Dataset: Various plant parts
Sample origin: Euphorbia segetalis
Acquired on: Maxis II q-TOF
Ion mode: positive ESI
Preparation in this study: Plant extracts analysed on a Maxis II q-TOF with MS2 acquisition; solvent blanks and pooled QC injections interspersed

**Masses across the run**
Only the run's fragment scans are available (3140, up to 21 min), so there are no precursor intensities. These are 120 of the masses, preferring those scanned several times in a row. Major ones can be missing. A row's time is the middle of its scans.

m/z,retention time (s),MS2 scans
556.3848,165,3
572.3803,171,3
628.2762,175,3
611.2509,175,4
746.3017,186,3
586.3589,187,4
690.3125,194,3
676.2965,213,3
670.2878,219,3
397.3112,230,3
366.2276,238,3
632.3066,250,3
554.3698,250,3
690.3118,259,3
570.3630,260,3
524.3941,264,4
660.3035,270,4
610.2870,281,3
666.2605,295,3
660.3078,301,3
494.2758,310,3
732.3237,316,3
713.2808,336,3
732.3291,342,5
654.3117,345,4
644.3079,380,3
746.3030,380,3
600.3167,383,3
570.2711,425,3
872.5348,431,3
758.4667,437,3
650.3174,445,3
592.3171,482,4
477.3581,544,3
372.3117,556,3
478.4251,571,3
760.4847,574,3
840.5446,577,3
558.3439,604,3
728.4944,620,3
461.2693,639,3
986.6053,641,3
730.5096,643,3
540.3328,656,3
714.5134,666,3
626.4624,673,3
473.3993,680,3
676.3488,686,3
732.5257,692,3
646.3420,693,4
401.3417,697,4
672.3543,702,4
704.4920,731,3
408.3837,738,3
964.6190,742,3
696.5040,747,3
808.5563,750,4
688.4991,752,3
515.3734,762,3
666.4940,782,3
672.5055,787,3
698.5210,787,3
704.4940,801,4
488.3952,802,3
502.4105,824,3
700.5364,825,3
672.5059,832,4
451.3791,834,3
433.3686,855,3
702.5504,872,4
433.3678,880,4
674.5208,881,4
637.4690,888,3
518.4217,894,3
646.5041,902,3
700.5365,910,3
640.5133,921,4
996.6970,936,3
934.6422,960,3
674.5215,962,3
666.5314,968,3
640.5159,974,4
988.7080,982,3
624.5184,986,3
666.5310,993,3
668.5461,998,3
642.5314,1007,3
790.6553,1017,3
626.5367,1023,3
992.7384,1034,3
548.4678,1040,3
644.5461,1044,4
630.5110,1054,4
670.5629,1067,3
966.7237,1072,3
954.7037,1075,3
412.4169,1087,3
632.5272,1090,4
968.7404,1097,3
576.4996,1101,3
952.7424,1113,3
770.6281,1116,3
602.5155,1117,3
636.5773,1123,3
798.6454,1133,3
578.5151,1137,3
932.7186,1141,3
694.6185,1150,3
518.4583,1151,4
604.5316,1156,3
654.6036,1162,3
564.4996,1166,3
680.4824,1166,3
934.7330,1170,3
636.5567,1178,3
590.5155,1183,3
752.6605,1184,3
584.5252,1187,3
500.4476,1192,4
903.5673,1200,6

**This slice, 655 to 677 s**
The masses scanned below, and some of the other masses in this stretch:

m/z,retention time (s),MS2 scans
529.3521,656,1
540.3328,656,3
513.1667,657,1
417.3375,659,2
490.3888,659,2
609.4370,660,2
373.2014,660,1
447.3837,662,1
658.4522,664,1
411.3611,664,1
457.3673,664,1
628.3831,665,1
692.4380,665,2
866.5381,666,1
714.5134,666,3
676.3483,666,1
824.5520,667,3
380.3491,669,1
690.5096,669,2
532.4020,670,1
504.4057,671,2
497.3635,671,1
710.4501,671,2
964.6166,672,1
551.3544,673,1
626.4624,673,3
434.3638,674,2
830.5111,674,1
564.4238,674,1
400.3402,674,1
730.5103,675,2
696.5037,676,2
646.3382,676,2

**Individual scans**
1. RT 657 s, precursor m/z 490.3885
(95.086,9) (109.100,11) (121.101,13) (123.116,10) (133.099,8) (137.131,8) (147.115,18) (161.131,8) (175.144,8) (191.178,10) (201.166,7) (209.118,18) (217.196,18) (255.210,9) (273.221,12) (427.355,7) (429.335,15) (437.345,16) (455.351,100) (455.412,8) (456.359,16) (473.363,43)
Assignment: Assigned product ions: 473.363 C30H49O4+, 455.351 C30H47O3+, 429.335 C28H45O3+. Likely formula C30H48O4 ([M+NH4]+, ion C30H52NO4+).

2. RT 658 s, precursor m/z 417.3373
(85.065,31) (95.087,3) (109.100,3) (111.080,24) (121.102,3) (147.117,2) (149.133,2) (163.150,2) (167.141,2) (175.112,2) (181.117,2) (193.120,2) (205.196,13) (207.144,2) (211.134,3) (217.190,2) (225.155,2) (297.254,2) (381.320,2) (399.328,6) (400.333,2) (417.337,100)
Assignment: Composition C27H45O3+; not identified further. A better scan would help confirm this.

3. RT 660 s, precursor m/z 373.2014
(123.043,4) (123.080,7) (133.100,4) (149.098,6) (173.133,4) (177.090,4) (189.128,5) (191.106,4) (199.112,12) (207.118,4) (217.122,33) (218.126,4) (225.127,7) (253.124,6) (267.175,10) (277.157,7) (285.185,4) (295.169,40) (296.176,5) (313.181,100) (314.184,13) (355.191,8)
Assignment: Likely formula C22H28O5 ([M+H]+, ion C22H29O5+).

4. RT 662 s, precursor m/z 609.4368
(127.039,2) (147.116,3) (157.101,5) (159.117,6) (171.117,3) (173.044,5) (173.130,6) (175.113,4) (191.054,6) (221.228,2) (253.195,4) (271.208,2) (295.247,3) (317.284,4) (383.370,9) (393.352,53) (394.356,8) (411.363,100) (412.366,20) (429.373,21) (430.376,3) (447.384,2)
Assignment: Precursor loses C6H12O6 to 429.373. Tentative composition C35H61O8+. Another ion of the same compound would help confirm this.

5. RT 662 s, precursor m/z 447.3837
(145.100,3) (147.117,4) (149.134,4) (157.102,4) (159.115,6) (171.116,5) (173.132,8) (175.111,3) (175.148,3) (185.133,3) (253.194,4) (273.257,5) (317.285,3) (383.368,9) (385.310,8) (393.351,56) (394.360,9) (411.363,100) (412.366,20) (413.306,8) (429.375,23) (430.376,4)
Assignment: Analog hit: cholestan-6-oxo-3,5-diol (LMST01010126) | CC(C)CCCC(C)C1CCC2C3CC(=O)C4(O)CC(O)CCC4(C)C3CCC12C | [M+H]+ | delta +28.0313 | +C2H4. (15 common, 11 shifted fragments) Ion C29H51O3+, neutral C29H50O3. The link is tentative.

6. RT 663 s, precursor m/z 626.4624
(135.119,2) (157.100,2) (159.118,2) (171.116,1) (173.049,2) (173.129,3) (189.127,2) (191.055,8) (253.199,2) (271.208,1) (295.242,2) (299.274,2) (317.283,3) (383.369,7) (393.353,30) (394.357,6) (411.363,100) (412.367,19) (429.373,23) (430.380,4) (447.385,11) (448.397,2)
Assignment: Peaks explained: 429.373 C29H49O2+, 191.055 C7H11O6+. Likely formula C35H60O8 ([M+NH4]+, ion C35H64NO8+). Much of the strong signal is not assigned to this ion.

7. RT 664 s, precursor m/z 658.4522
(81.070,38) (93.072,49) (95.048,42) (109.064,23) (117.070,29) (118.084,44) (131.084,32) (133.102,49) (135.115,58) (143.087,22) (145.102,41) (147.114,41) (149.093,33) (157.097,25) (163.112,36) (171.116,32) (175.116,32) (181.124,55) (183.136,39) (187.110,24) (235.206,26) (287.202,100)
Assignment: Fragments with one fitting formula: 171.116 C13H15+, 157.097 C7H13N2O2+, 117.070 C9H9+, 109.064 C7H9O+, 81.070 C6H9+.

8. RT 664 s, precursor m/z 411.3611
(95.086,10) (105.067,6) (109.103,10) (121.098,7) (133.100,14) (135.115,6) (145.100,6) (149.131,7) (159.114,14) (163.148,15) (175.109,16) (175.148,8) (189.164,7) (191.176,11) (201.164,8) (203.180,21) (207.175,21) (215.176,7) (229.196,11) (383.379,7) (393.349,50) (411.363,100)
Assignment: Precursor loses H2O to 393.349. Tentative composition C29H47O+.

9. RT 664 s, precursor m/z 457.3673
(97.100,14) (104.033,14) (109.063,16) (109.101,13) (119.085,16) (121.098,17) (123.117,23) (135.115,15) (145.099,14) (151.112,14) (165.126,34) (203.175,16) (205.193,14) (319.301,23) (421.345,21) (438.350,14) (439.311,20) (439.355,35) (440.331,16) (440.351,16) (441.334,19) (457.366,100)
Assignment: Precursor loses H2O to 439.355, 2 H2O to 421.345. Composition C30H49O3+; not identified further.

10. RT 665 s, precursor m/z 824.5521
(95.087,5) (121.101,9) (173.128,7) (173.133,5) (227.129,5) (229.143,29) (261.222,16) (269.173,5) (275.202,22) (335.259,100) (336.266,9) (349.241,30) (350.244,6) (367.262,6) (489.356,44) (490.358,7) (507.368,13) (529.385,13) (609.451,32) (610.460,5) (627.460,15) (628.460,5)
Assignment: Fragments with one fitting formula: 173.128 C8H17N2O2+.

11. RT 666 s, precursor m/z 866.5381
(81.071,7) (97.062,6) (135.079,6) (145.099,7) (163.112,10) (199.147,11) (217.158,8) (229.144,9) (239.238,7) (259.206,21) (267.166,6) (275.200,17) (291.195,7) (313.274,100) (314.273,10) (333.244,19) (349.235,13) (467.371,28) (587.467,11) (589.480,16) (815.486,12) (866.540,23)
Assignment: Fragments with one fitting formula: 163.112 C11H15O+.

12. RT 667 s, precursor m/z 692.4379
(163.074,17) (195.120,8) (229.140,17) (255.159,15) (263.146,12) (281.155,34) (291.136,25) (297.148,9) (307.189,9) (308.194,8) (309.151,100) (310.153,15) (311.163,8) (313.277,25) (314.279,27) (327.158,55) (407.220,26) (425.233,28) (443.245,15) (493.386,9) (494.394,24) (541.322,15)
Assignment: Composition C38H62NO10+; not identified further. Class: Prenol lipids. A better scan would help confirm this.

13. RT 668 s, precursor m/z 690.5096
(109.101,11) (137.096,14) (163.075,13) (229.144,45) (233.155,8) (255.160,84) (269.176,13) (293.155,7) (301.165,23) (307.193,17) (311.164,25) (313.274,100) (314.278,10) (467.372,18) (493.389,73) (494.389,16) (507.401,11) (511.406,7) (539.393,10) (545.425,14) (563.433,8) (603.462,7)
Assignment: Fragments with one fitting formula: 137.096 C9H13O+, 109.101 C8H13+.

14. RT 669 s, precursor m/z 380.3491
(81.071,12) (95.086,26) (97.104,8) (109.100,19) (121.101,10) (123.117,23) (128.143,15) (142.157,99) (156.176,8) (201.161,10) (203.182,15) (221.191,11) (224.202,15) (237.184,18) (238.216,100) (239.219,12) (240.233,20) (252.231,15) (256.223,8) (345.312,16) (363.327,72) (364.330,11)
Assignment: Fragments with one fitting formula: 128.143 C8H18N+, 123.117 C9H15+.

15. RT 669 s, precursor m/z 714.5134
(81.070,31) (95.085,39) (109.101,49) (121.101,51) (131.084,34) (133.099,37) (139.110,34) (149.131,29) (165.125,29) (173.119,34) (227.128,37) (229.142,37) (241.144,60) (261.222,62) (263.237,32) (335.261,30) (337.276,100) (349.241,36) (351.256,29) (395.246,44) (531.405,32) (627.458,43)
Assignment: Fragments with one fitting formula: 109.101 C8H13+, 95.085 C7H11+, 81.070 C6H9+.

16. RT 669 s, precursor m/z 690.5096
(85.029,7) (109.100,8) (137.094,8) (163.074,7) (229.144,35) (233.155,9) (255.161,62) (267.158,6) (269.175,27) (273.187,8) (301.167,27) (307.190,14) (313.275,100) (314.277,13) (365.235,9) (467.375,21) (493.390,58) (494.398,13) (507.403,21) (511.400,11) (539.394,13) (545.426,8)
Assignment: Fragments with one fitting formula: 109.100 C8H13+, 85.029 C4H5O2+.

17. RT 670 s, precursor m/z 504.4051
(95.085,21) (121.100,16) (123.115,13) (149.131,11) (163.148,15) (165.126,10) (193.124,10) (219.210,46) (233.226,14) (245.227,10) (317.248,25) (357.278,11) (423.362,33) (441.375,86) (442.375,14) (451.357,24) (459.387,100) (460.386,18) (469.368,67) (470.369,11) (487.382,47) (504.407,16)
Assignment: Precursor loses H2O + NH3 to 469.368. Fragments with one fitting formula: 163.148 C12H19+, 95.085 C7H11+.

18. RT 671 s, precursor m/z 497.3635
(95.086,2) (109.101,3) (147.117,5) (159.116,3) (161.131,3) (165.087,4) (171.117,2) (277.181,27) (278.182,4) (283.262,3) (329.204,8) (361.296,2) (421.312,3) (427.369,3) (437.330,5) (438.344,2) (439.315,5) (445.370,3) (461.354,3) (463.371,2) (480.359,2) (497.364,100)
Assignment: Composition C32H49O4+; not identified further. A better scan would help confirm this.

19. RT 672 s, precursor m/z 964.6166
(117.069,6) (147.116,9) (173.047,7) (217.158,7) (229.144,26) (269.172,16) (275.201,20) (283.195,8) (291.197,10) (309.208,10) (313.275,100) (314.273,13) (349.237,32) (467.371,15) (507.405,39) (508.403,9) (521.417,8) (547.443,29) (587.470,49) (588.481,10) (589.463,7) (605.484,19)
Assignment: Fragments with one fitting formula: 147.116 C11H15+, 117.069 C9H9+.

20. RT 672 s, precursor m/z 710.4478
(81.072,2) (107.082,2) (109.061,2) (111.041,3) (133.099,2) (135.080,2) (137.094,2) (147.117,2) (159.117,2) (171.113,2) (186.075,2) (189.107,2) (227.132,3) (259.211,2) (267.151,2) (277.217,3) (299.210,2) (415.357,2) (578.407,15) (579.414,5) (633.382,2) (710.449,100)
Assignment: Fragments with one fitting formula: 159.117 C12H15+, 147.117 C11H15+.

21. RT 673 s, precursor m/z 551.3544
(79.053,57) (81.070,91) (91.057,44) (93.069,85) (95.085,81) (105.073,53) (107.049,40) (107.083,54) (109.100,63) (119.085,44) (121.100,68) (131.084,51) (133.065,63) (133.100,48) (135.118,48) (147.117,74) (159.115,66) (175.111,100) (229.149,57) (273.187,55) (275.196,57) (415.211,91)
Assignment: Fragments with one fitting formula: 147.117 C11H15+, 95.085 C7H11+, 93.069 C7H9+, 81.070 C6H9+, 79.053 C6H7+.

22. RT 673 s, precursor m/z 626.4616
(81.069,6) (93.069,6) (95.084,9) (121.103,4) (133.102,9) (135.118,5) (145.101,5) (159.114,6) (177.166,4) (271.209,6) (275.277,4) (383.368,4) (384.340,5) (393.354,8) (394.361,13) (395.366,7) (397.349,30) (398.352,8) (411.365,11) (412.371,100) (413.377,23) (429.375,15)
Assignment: Peaks explained: 145.101 C11H13+, 93.069 C7H9+, 81.069 C6H9+. Likely formula C35H60O8 ([M+NH4]+, ion C35H64NO8+).

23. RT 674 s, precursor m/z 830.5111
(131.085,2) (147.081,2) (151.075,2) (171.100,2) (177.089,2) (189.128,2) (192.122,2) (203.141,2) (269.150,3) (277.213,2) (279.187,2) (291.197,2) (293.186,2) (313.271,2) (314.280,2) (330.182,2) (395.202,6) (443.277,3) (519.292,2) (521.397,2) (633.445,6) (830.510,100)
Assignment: Fragments with one fitting formula: 131.085 C10H11+.

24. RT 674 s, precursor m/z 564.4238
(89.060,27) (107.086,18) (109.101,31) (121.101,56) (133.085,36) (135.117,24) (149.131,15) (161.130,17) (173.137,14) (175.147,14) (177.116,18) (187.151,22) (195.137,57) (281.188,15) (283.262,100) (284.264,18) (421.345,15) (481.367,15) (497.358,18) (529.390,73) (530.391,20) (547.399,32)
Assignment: Likely formula C33H54O6 ([M+NH4]+, ion C33H58NO6+). A better scan would help confirm this.

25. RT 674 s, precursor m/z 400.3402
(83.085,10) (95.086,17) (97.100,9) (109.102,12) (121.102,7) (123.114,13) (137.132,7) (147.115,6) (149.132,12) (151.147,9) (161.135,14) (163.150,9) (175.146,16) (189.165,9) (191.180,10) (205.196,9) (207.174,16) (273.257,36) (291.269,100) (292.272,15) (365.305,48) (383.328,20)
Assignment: Fragments with one fitting formula: 151.147 C11H19+, 149.132 C11H17+, 109.102 C8H13+, 95.086 C7H11+, 83.085 C6H11+.

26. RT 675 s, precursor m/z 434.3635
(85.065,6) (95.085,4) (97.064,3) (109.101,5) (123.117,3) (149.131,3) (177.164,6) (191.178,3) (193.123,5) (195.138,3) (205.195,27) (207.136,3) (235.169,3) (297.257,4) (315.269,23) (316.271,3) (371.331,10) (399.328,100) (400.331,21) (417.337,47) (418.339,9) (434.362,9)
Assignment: Tentative composition C27H48NO3+. Another ion of the same compound would help confirm this.

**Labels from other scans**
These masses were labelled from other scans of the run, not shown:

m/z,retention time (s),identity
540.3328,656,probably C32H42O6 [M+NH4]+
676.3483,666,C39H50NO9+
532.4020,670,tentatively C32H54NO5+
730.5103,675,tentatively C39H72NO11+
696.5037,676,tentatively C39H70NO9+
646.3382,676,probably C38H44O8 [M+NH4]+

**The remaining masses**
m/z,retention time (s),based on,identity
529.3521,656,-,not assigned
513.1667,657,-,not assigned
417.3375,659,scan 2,probably C27H45O3+
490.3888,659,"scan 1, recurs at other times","probably C30H48O4 [M+NH4]+ (perhaps background, or a peak's tail)"
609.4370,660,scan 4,tentatively C35H61O8+
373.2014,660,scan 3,probably C22H28O5 [M+H]+
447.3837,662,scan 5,probably C29H50O3 [M+H]+
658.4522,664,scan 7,not assigned
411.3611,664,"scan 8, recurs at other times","tentatively C29H47O+ (perhaps background, or a peak's tail)"
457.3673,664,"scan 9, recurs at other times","probably C30H49O3+ (perhaps background, or a peak's tail)"
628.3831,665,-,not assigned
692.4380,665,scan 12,probably C38H62NO10+
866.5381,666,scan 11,not assigned
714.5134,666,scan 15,not assigned
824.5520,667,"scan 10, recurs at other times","not assigned (perhaps background, or a peak's tail)"
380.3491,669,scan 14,not assigned
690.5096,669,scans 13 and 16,not assigned
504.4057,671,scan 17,not assigned
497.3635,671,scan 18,probably C32H49O4+
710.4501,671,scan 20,not assigned
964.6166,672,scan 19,not assigned
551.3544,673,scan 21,not assigned
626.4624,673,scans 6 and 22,probably C35H60O8 [M+NH4]+ (the spectrum may be mixed)
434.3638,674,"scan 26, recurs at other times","tentatively C27H48NO3+ (perhaps background, or a peak's tail)"
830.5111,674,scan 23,not assigned
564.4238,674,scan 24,probably C33H54O6 [M+NH4]+
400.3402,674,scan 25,not assigned